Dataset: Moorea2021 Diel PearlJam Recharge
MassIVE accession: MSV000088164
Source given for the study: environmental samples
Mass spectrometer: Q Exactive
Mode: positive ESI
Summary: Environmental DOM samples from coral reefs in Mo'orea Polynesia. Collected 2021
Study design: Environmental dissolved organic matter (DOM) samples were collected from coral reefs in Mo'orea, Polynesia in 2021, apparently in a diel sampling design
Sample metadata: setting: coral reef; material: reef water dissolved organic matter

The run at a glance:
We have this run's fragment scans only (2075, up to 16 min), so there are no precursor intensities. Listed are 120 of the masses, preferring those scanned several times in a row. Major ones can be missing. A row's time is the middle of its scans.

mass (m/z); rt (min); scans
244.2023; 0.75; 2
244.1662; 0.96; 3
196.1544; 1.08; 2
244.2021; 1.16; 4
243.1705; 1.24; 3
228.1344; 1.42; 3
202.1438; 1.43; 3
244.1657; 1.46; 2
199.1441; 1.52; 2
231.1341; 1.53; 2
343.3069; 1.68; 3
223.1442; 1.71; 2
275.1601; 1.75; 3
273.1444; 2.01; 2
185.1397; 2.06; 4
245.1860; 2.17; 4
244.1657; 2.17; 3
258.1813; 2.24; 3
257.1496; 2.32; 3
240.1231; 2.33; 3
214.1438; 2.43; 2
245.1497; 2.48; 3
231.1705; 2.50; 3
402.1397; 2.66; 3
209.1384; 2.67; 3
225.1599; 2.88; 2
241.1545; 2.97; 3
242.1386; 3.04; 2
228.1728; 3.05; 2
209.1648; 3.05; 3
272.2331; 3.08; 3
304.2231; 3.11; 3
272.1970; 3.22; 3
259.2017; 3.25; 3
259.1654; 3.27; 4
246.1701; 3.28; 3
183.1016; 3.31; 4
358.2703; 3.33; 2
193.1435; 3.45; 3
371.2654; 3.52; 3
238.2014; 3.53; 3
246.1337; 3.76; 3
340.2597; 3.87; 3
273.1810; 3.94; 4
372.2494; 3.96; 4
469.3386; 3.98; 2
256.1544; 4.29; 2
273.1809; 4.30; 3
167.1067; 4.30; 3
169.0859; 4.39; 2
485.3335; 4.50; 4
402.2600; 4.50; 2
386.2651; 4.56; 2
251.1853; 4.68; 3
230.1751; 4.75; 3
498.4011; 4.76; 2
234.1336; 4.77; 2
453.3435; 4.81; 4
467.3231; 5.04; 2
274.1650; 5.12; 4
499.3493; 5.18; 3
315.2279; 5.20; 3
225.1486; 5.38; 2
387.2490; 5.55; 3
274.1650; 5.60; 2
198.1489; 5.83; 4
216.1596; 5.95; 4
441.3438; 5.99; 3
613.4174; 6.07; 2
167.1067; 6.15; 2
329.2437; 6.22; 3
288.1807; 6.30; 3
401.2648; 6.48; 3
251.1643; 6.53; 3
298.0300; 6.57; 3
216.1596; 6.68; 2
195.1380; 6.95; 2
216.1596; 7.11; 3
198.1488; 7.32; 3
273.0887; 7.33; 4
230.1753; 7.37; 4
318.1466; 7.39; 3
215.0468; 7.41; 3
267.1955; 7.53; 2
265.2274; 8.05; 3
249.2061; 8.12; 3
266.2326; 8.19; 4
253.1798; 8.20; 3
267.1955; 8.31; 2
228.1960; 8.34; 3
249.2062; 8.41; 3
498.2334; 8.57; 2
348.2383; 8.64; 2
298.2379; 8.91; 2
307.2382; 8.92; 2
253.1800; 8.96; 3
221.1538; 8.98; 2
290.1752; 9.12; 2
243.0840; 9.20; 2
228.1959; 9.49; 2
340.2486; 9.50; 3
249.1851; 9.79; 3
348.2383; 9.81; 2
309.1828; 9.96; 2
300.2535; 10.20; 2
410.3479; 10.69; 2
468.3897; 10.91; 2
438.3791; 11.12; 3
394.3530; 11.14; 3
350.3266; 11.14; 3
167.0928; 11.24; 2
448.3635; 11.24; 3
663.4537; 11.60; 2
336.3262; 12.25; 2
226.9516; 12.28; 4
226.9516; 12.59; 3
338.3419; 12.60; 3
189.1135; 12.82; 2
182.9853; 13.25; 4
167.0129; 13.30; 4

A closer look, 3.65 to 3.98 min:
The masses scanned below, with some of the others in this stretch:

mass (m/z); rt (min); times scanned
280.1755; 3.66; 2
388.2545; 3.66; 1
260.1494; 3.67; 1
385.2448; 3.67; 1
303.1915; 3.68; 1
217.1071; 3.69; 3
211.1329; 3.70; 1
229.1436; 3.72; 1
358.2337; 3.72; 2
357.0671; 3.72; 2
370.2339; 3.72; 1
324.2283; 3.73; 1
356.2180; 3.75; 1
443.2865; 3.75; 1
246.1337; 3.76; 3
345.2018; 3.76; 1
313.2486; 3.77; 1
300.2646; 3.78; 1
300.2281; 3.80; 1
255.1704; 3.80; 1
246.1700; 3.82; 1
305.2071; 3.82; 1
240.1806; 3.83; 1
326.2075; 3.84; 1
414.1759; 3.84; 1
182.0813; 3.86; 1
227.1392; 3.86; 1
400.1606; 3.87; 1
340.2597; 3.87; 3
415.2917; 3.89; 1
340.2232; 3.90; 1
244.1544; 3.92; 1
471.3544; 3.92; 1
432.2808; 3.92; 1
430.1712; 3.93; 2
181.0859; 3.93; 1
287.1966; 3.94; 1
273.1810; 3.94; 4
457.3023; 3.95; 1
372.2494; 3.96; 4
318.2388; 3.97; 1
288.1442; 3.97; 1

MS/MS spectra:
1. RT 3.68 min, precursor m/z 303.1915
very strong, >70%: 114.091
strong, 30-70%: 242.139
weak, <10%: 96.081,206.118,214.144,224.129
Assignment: Best ion formula, uncertain: C14H27N2O5+.
Fragment ions:
- 242.139 = C12H20NO4+ loss of C2H7NO
- 214.144 = C11H20NO3+ loss of C3H7NO2
- 114.091 = C6H12NO+ loss of C8H15NO4

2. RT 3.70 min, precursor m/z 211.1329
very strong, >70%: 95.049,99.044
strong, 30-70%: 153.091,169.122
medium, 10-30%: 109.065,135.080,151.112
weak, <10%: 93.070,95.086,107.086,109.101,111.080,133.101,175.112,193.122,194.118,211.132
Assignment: The ion is C12H19O3+.
Fragment ions:
- 211.132 = precursor
- 169.122 = C10H17O2+ loss of C2H2O
- 153.091 = C9H13O2+ loss of C3H6O
- 151.112 = C10H15O+ loss of C2H4O2
- 135.080 = C9H11O+ loss of C3H8O2
- 133.101 = C10H13+ loss of C2H6O3
- 109.065 = C7H9O+ loss of C5H10O2
- 99.044 = C5H7O2+ loss of C7H12O
- 95.049 = C6H7O+ loss of C6H12O2
- 93.070 = C7H9+ loss of C5H10O3

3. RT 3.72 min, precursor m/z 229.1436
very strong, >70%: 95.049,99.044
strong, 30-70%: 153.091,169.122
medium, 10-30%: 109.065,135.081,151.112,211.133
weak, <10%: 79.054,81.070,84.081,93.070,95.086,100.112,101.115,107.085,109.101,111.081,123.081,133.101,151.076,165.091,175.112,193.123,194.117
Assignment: C12H21O4+; most likely C12H20O4 as [M+H]+. No structure assigned.
Fragment ions:
- 211.133 = C12H19O3+ loss of H2O
- 193.123 = C12H17O2+ loss of 2 H2O
- 169.122 = C10H17O2+ loss of C2H4O2
- 153.091 = C9H13O2+ loss of C3H8O2
- 151.112 = C10H15O+ loss of C2H6O3
- 135.081 = C9H11O+
- 133.101 = C10H13+
- 123.081 = C8H11O+ loss of C4H10O3
- 111.081 = C7H11O+ loss of C5H10O3
- 109.101 = C8H13+ loss of C4H8O4
- 109.065 = C7H9O+ loss of C5H12O3
- 99.044 = C5H7O2+ loss of C7H14O2
- 95.086 = C7H11+ loss of C5H10O4
- 95.049 = C6H7O+ loss of C6H14O3
- 93.070 = C7H9+ loss of C5H12O4

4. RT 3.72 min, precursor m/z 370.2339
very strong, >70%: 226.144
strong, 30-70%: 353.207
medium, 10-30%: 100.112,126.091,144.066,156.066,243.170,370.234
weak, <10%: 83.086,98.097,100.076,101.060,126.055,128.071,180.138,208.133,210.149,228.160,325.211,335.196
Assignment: The ion is C18H32N3O5+.
Fragment ions:
- 370.234 = precursor
- 353.207 = C18H29N2O5+ loss of NH3
- 243.170 = C12H23N2O3+ loss of C6H9NO2
- 226.144 = C12H20NO3+ loss of C6H12N2O2
- 210.149 = C12H20NO2+ loss of C6H12N2O3
- 208.133 = C12H18NO2+ loss of C6H14N2O3
- 156.066 = C7H10NO3+
- 144.066 = C6H10NO3+
- 126.091 = C7H12NO+
- 101.060 = C5H9O2+
- 100.112 = C6H14N+
- 83.086 = C6H11+

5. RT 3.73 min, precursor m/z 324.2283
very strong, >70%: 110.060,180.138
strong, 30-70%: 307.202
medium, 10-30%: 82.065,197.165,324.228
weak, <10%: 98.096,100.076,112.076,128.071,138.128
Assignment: The ion is C17H30N3O3+.
Fragment ions:
- 324.228 = precursor
- 307.202 = C17H27N2O3+ loss of NH3
- 197.165 = C11H21N2O+ loss of C6H9NO2
- 180.138 = C11H18NO+ loss of C6H12N2O2
- 110.060 = C6H8NO+
- 82.065 = C5H8N+

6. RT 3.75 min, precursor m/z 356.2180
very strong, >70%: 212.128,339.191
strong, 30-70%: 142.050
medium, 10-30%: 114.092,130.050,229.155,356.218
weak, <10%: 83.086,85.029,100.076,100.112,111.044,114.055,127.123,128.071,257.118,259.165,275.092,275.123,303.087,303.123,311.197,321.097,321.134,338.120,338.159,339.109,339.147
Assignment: Best ion formula, uncertain: C17H30N3O5+.
Fragment ions:
- 356.218 = precursor
- 339.191 = C17H27N2O5+ loss of NH3
- 311.197 = C16H27N2O4+ loss of CH3NO
- 229.155 = C11H21N2O3+ loss of C6H9NO2
- 212.128 = C11H18NO3+ loss of C6H12N2O2
- 142.050 = C6H8NO3+
- 130.050 = C5H8NO3+
- 128.071 = C6H10NO2+
- 114.092 = C6H12NO+
- 114.055 = C5H8NO2+
- 111.044 = C6H7O2+
- 100.076 = C5H10NO+
- 85.029 = C4H5O2+
- 83.086 = C6H11+

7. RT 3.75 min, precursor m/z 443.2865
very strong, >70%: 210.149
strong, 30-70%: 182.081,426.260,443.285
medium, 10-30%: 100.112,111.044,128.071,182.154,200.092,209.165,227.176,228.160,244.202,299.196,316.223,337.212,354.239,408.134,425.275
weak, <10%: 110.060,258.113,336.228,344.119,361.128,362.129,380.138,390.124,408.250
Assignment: C21H39N4O6+; most likely C21H38N4O6 as [M+H]+. No structure assigned.
Fragment ions:
- 443.285 = precursor
- 426.260 = C21H36N3O6+ loss of NH3
- 425.275 = C21H37N4O5+ loss of H2O
- 408.250 = C21H34N3O5+ loss of H2O + NH3
- 354.239 = C18H32N3O4+ loss of C3H7NO2
- 337.212 = C18H29N2O4+ loss of C3H10N2O2
- 336.228 = C18H30N3O3+ loss of C3H9NO3
- 316.223 = C15H30N3O4+ loss of C6H9NO2
- 299.196 = C15H27N2O4+ loss of C6H12N2O2
- 244.202 = C12H26N3O2+ loss of C9H13NO4
- 228.160 = C12H22NO3+
- 227.176 = C12H23N2O2+
- 210.149 = C12H20NO2+
- 209.165 = C12H21N2O+
- 200.092 = C9H14NO4+
- 182.154 = C11H20NO+
- 182.081 = C9H12NO3+
- 128.071 = C6H10NO2+
- 111.044 = C6H7O2+
- 110.060 = C6H8NO+
- 100.112 = C6H14N+

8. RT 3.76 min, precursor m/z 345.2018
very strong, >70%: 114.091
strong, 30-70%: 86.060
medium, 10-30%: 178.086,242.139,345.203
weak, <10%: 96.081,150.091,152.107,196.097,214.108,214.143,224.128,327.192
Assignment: C16H29N2O6+; most likely C16H28N2O6 as [M+H]+. No structure assigned.
Fragment ions:
- 345.203 = precursor
- 242.139 = C12H20NO4+ loss of C4H9NO2
- 214.108 = C10H16NO4+ loss of C6H13NO2
- 196.097 = C10H14NO3+ loss of C6H15NO3
- 178.086 = C10H12NO2+
- 150.091 = C9H12NO+ loss of C7H17NO5
- 114.091 = C6H12NO+
- 86.060 = C4H8NO+
Structure candidates for C16H28N2O6 [M+H]+, most likely first:
- O=C(O)CCCNC(=O)CCCCCCC(=O)NCCCC(=O)O (15%)
- O=C(O)CCCCCNC(=O)CCCCC(=O)NCCCC(=O)O (in silico) (14%)
- none of these (71%)

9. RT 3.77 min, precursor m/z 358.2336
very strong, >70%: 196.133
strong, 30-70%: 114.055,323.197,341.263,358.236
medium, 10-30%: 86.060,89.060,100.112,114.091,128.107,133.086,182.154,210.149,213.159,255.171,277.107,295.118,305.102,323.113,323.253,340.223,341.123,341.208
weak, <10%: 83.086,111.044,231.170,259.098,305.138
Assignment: Best ion formula, uncertain: C17H32N3O5+.
Fragment ions:
- 358.236 = precursor
- 341.208 = C17H29N2O5+ loss of NH3
- 340.223 = C17H30N3O4+ loss of H2O
- 323.197 = C17H27N2O4+ loss of H2O + NH3
- 255.171 = C13H23N2O3+ loss of C4H9NO2
- 231.170 = C11H23N2O3+ loss of C6H9NO2
- 213.159 = C11H21N2O2+ loss of C6H11NO3
- 210.149 = C12H20NO2+ loss of C5H12N2O3
- 196.133 = C11H18NO2+ loss of C6H14N2O3
- 182.154 = C11H20NO+ loss of C6H12N2O4
- 128.107 = C7H14NO+
- 114.091 = C6H12NO+
- 114.055 = C5H8NO2+
- 111.044 = C6H7O2+
- 100.112 = C6H14N+
- 86.060 = C4H8NO+
- 83.086 = C6H11+

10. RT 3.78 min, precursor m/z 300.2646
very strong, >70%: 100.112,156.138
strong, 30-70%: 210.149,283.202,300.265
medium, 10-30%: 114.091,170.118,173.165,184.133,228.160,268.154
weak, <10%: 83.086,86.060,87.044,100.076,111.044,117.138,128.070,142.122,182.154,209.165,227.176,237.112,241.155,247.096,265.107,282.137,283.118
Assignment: C16H34N3O2+; most likely C16H33N3O2 as [M+H]+. No structure assigned.
Fragment ions:
- 300.265 = precursor
- 227.176 = C12H23N2O2+ loss of C4H11N
- 184.133 = C10H18NO2+ loss of C6H16N2
- 182.154 = C11H20NO+ loss of C5H14N2O
- 173.165 = C9H21N2O+ loss of C7H13NO
- 170.118 = C9H16NO2+ loss of C7H18N2
- 156.138 = C9H18NO+ loss of C7H16N2O
- 142.122 = C8H16NO+ loss of C8H18N2O
- 128.070 = C6H10NO2+ loss of C10H24N2
- 114.091 = C6H12NO+ loss of C10H22N2O
- 111.044 = C6H7O2+
- 100.112 = C6H14N+
- 100.076 = C5H10NO+
- 86.060 = C4H8NO+
- 83.086 = C6H11+

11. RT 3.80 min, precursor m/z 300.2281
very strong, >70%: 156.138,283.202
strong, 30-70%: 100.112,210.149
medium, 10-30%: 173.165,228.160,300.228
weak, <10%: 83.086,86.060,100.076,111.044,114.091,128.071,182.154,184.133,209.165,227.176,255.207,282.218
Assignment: C15H30N3O3+; most likely C15H29N3O3 as [M+H]+. No structure assigned.
Fragment ions:
- 300.228 = precursor
- 283.202 = C15H27N2O3+ loss of NH3
- 228.160 = C12H22NO3+ loss of C3H8N2
- 227.176 = C12H23N2O2+ loss of C3H7NO
- 210.149 = C12H20NO2+ loss of C3H10N2O
- 182.154 = C11H20NO+ loss of C4H10N2O2
- 173.165 = C9H21N2O+ loss of C6H9NO2
- 156.138 = C9H18NO+ loss of C6H12N2O2
- 128.071 = C6H10NO2+ loss of C9H20N2O
- 100.112 = C6H14N+
- 86.060 = C4H8NO+
- 83.086 = C6H11+

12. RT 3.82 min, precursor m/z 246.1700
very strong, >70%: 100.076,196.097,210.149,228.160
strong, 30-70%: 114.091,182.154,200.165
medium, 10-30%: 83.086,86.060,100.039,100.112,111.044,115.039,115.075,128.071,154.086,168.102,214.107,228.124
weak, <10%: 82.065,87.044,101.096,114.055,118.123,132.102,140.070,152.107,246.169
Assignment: The ion is C12H24NO4+.
Fragment ions:
- 246.169 = precursor
- 228.160 = C12H22NO3+ loss of H2O
- 210.149 = C12H20NO2+ loss of 2 H2O
- 200.165 = C11H22NO2+ loss of CH2O2
- 182.154 = C11H20NO+ loss of CH2O2 + H2O
- 168.102 = C9H14NO2+
- 152.107 = C9H14NO+
- 132.102 = C6H14NO2+ loss of C6H10O2
- 128.071 = C6H10NO2+ loss of C6H14O2
- 118.123 = C6H16NO+ loss of C6H8O3
- 115.075 = C6H11O2+ loss of C6H13NO2
- 115.039 = C5H7O3+ loss of C7H17NO
- 114.091 = C6H12NO+ loss of C6H12O3
- 114.055 = C5H8NO2+ loss of C7H16O2
- 111.044 = C6H7O2+
- 101.096 = C6H13O+ loss of C6H11NO3
- 100.112 = C6H14N+ loss of C6H10O4
- 100.076 = C5H10NO+ loss of C7H14O3
- 100.039 = C4H6NO2+ loss of C8H18O2
- 87.044 = C4H7O2+ loss of C8H17NO2
- 86.060 = C4H8NO+ loss of C8H16O3
- 83.086 = C6H11+ loss of C6H13NO4
- 82.065 = C5H8N+ loss of C7H16O4

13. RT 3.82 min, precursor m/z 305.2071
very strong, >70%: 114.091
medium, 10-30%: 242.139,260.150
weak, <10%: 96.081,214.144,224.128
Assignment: The ion is C14H29N2O5+.
Fragment ions:
- 260.150 = C12H22NO5+ loss of C2H7N
- 242.139 = C12H20NO4+
- 214.144 = C11H20NO3+ loss of C3H9NO2
- 114.091 = C6H12NO+ loss of C8H17NO4
Structure candidates for C14H25NO5 [M+NH4]+, most likely first:
- O=C(O)CCCCCCC(=O)NCCCCCC(=O)O (in silico) (12%)
- none of these (88%)

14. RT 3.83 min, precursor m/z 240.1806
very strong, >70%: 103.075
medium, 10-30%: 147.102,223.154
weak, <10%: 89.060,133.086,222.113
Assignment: Best structure, with high confidence: Tetraglyme, COCCOCCOCCOCCOC (C10H22O5, [M+NH4]+).
Fragment ions:
- 223.154 = C10H23O5+ loss of NH3
- 147.102 = C7H15O3+ from *CCOCCOCCOC
- 103.075 = C5H11O2+ from *CCOCCOC
Structure candidates for C10H22O5 [M+NH4]+, most likely first:
- Tetraglyme, COCCOCCOCCOCCOC (97%)
- none of these (3%)

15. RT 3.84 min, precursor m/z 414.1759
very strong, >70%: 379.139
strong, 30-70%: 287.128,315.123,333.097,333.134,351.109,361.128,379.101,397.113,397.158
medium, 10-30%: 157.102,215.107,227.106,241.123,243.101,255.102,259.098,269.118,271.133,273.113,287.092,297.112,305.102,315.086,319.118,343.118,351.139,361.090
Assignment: C19H28NO9+; most likely C19H24O9 as [M+NH4]+. No structure assigned.
Fragment ions:
- 379.139 = C19H23O8+ loss of H2O + NH3
- 361.128 = C19H21O7+ loss of 2 H2O + NH3
- 351.109 = C17H19O8+
- 343.118 = C19H19O6+
- 333.134 = C18H21O6+
- 333.097 = C17H17O7+
- 319.118 = C17H19O6+
- 315.123 = C18H19O5+
- 315.086 = C17H15O6+
- 305.102 = C16H17O6+
- 297.112 = C18H17O4+
- 287.128 = C17H19O4+
- 287.092 = C16H15O5+
- 273.113 = C16H17O4+
- 271.133 = C17H19O3+
- 269.118 = C17H17O3+
- 255.102 = C16H15O3+
- 241.123 = C16H17O2+
- 227.106 = C15H15O2+
- 215.107 = C14H15O2+ loss of C5H13NO7
- 157.102 = C12H13+

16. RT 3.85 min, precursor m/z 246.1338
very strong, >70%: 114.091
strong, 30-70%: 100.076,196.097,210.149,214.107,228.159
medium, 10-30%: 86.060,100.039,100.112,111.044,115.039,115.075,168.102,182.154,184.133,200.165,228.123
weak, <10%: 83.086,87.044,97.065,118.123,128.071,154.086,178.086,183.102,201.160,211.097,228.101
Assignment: C11H20NO5+; most likely C11H19NO5 as [M+H]+. No structure assigned.
Fragment ions:
- 228.123 = C11H18NO4+ loss of H2O
- 214.107 = C10H16NO4+ loss of CH4O
- 211.097 = C11H15O4+ loss of H2O + NH3
- 196.097 = C10H14NO3+
- 184.133 = C10H18NO2+ loss of CH2O3
- 183.102 = C10H15O3+ loss of CH5NO2
- 178.086 = C10H12NO2+
- 168.102 = C9H14NO2+ loss of C2H6O3
- 154.086 = C8H12NO2+ loss of C3H8O3
- 128.071 = C6H10NO2+ loss of C5H10O3
- 118.123 = C6H16NO+ loss of C5H4O4
- 115.075 = C6H11O2+ loss of C5H9NO3
- 115.039 = C5H7O3+ loss of C6H13NO2
- 114.091 = C6H12NO+ loss of C5H8O4
- 111.044 = C6H7O2+ loss of C5H13NO3
- 100.112 = C6H14N+ loss of C5H6O5
- 100.076 = C5H10NO+ loss of C6H10O4
- 100.039 = C4H6NO2+ loss of C7H14O3
- 97.065 = C6H9O+ loss of C5H11NO4
- 87.044 = C4H7O2+ loss of C7H13NO3
- 86.060 = C4H8NO+ loss of C7H12O4
- 83.086 = C6H11+ loss of C5H9NO5
Structure candidates for C11H19NO5 [M+H]+, most likely first:
- 6-[(4-methoxy-4-oxobutanoyl)amino]hexanoic acid, COC(=O)CCC(=O)NCCCCCC(=O)O (16%)
- 6-(4-carboxybutanoylamino)hexanoic acid, O=C(O)CCCCCNC(=O)CCCC(=O)O (in silico) (3%)
- none of these (81%)

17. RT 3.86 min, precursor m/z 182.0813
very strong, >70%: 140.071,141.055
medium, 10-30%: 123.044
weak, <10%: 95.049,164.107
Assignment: The ion is C9H12NO3+.
Fragment ions:
- 141.055 = C7H9O3+ loss of C2H3N
- 140.071 = C7H10NO2+ loss of C2H2O
- 123.044 = C7H7O2+ loss of C2H5NO
- 95.049 = C6H7O+ loss of C3H5NO2

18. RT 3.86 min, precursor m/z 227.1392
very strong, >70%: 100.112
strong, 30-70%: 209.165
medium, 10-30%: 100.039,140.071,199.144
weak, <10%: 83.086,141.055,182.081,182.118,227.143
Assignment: The ion is C11H19N2O3+.
Fragment ions:
- 199.144 = C10H19N2O2+ loss of CO
- 182.118 = C10H16NO2+ loss of CH3NO
- 182.081 = C9H12NO3+ loss of C2H7N
- 141.055 = C7H9O3+ loss of C4H10N2
- 140.071 = C7H10NO2+ loss of C4H9NO
- 100.112 = C6H14N+ loss of C5H5NO3
- 100.039 = C4H6NO2+ loss of C7H13NO
- 83.086 = C6H11+ loss of C5H8N2O3

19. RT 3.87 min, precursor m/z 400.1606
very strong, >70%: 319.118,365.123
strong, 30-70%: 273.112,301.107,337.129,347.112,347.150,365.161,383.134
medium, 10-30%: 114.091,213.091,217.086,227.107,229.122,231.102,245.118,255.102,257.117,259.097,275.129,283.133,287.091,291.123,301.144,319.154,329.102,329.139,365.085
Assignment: The ion is C18H26NO9+.
Fragment ions:
- 383.134 = C18H23O9+ loss of NH3
- 365.123 = C18H21O8+ loss of H2O + NH3
- 347.112 = C18H19O7+ loss of 2 H2O + NH3
- 337.129 = C17H21O7+ loss of CH5NO2
- 329.102 = C18H17O6+
- 319.118 = C17H19O6+
- 301.107 = C17H17O5+
- 291.123 = C16H19O5+ loss of C2H7NO4
- 287.091 = C16H15O5+
- 275.129 = C16H19O4+ loss of C2H7NO5
- 273.112 = C16H17O4+
- 259.097 = C15H15O4+
- 257.117 = C16H17O3+
- 255.102 = C16H15O3+
- 245.118 = C15H17O3+ loss of C3H9NO6
- 231.102 = C14H15O3+ loss of C4H11NO6
- 229.122 = C15H17O2+ loss of C3H9NO7
- 227.107 = C15H15O2+
- 217.086 = C13H13O3+ loss of C5H13NO6
- 213.091 = C14H13O2+

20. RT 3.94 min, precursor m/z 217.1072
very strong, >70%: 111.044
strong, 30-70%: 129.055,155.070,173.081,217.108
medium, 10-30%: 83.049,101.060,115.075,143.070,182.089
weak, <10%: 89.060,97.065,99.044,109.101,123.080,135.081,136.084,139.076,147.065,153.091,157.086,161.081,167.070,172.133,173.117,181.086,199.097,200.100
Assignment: Best ion formula, uncertain: C10H17O5+.
Fragment ions:
- 217.108 = precursor
- 199.097 = C10H15O4+ loss of H2O
- 181.086 = C10H13O3+ loss of 2 H2O
- 173.081 = C8H13O4+ loss of C2H4O
- 161.081 = C7H13O4+ loss of C3H4O
- 155.070 = C8H11O3+ loss of C2H6O2
- 153.091 = C9H13O2+ loss of CH2O2 + H2O
- 147.065 = C6H11O4+ loss of C4H6O
- 143.070 = C7H11O3+ loss of C3H6O2
- 139.076 = C8H11O2+ loss of C2H6O3
- 129.055 = C6H9O3+ loss of C4H8O2
- 123.080 = C8H11O+ loss of C2H6O4
- 115.075 = C6H11O2+ loss of C4H6O3
- 111.044 = C6H7O2+ loss of C4H10O3
- 109.101 = C8H13+ loss of C2H4O5
- 101.060 = C5H9O2+ loss of C5H8O3
- 97.065 = C6H9O+ loss of C4H8O4
- 83.049 = C5H7O+ loss of C5H10O4

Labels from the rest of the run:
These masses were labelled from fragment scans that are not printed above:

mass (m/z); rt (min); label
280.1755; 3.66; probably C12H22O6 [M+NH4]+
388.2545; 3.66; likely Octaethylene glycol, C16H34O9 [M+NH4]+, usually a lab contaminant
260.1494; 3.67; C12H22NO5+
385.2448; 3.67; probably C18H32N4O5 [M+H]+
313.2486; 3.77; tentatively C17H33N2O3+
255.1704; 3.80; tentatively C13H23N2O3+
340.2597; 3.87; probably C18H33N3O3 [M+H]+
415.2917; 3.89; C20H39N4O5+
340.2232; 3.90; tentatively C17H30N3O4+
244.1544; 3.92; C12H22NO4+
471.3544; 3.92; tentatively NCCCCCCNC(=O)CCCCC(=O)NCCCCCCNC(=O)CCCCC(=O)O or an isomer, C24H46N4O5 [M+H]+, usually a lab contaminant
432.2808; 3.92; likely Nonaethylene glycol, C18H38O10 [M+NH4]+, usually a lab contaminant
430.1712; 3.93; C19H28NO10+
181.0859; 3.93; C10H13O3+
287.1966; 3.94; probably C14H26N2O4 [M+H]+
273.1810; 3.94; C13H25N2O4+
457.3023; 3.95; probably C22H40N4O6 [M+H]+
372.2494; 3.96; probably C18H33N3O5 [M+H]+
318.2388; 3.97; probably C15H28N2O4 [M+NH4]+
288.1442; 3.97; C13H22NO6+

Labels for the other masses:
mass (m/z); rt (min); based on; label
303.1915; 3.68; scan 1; tentatively C14H27N2O5+
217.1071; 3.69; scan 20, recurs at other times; tentatively C10H17O5+ (perhaps background, or a peak's tail)
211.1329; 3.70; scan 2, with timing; probably [M+H-H2O]+ of the molecule that gives 229.1436 (C12H20O4)
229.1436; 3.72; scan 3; probably C12H20O4 [M+H]+
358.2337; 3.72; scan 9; tentatively C17H32N3O5+
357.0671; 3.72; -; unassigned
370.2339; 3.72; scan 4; C18H32N3O5+
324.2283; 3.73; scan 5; C17H30N3O3+
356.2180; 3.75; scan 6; tentatively C17H30N3O5+
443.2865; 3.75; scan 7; probably C21H38N4O6 [M+H]+
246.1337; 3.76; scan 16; probably C11H19NO5 [M+H]+
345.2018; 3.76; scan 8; probably C16H28N2O6 [M+H]+
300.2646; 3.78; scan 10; probably C16H33N3O2 [M+H]+
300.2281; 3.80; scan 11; probably C15H29N3O3 [M+H]+
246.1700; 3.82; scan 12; C12H24NO4+
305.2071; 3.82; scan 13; C14H29N2O5+
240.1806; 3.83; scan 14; Tetraglyme, C10H22O5 [M+NH4]+, usually a lab contaminant
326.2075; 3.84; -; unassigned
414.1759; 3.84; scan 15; probably C19H24O9 [M+NH4]+
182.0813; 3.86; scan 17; C9H12NO3+
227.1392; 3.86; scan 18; C11H19N2O3+
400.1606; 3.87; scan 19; C18H26NO9+

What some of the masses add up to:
- At 3.72 min, 2 masses probably come from one molecule, C12H20O4: 229.1436 [M+H]+ and 211.1329 [M+H-H2O]+.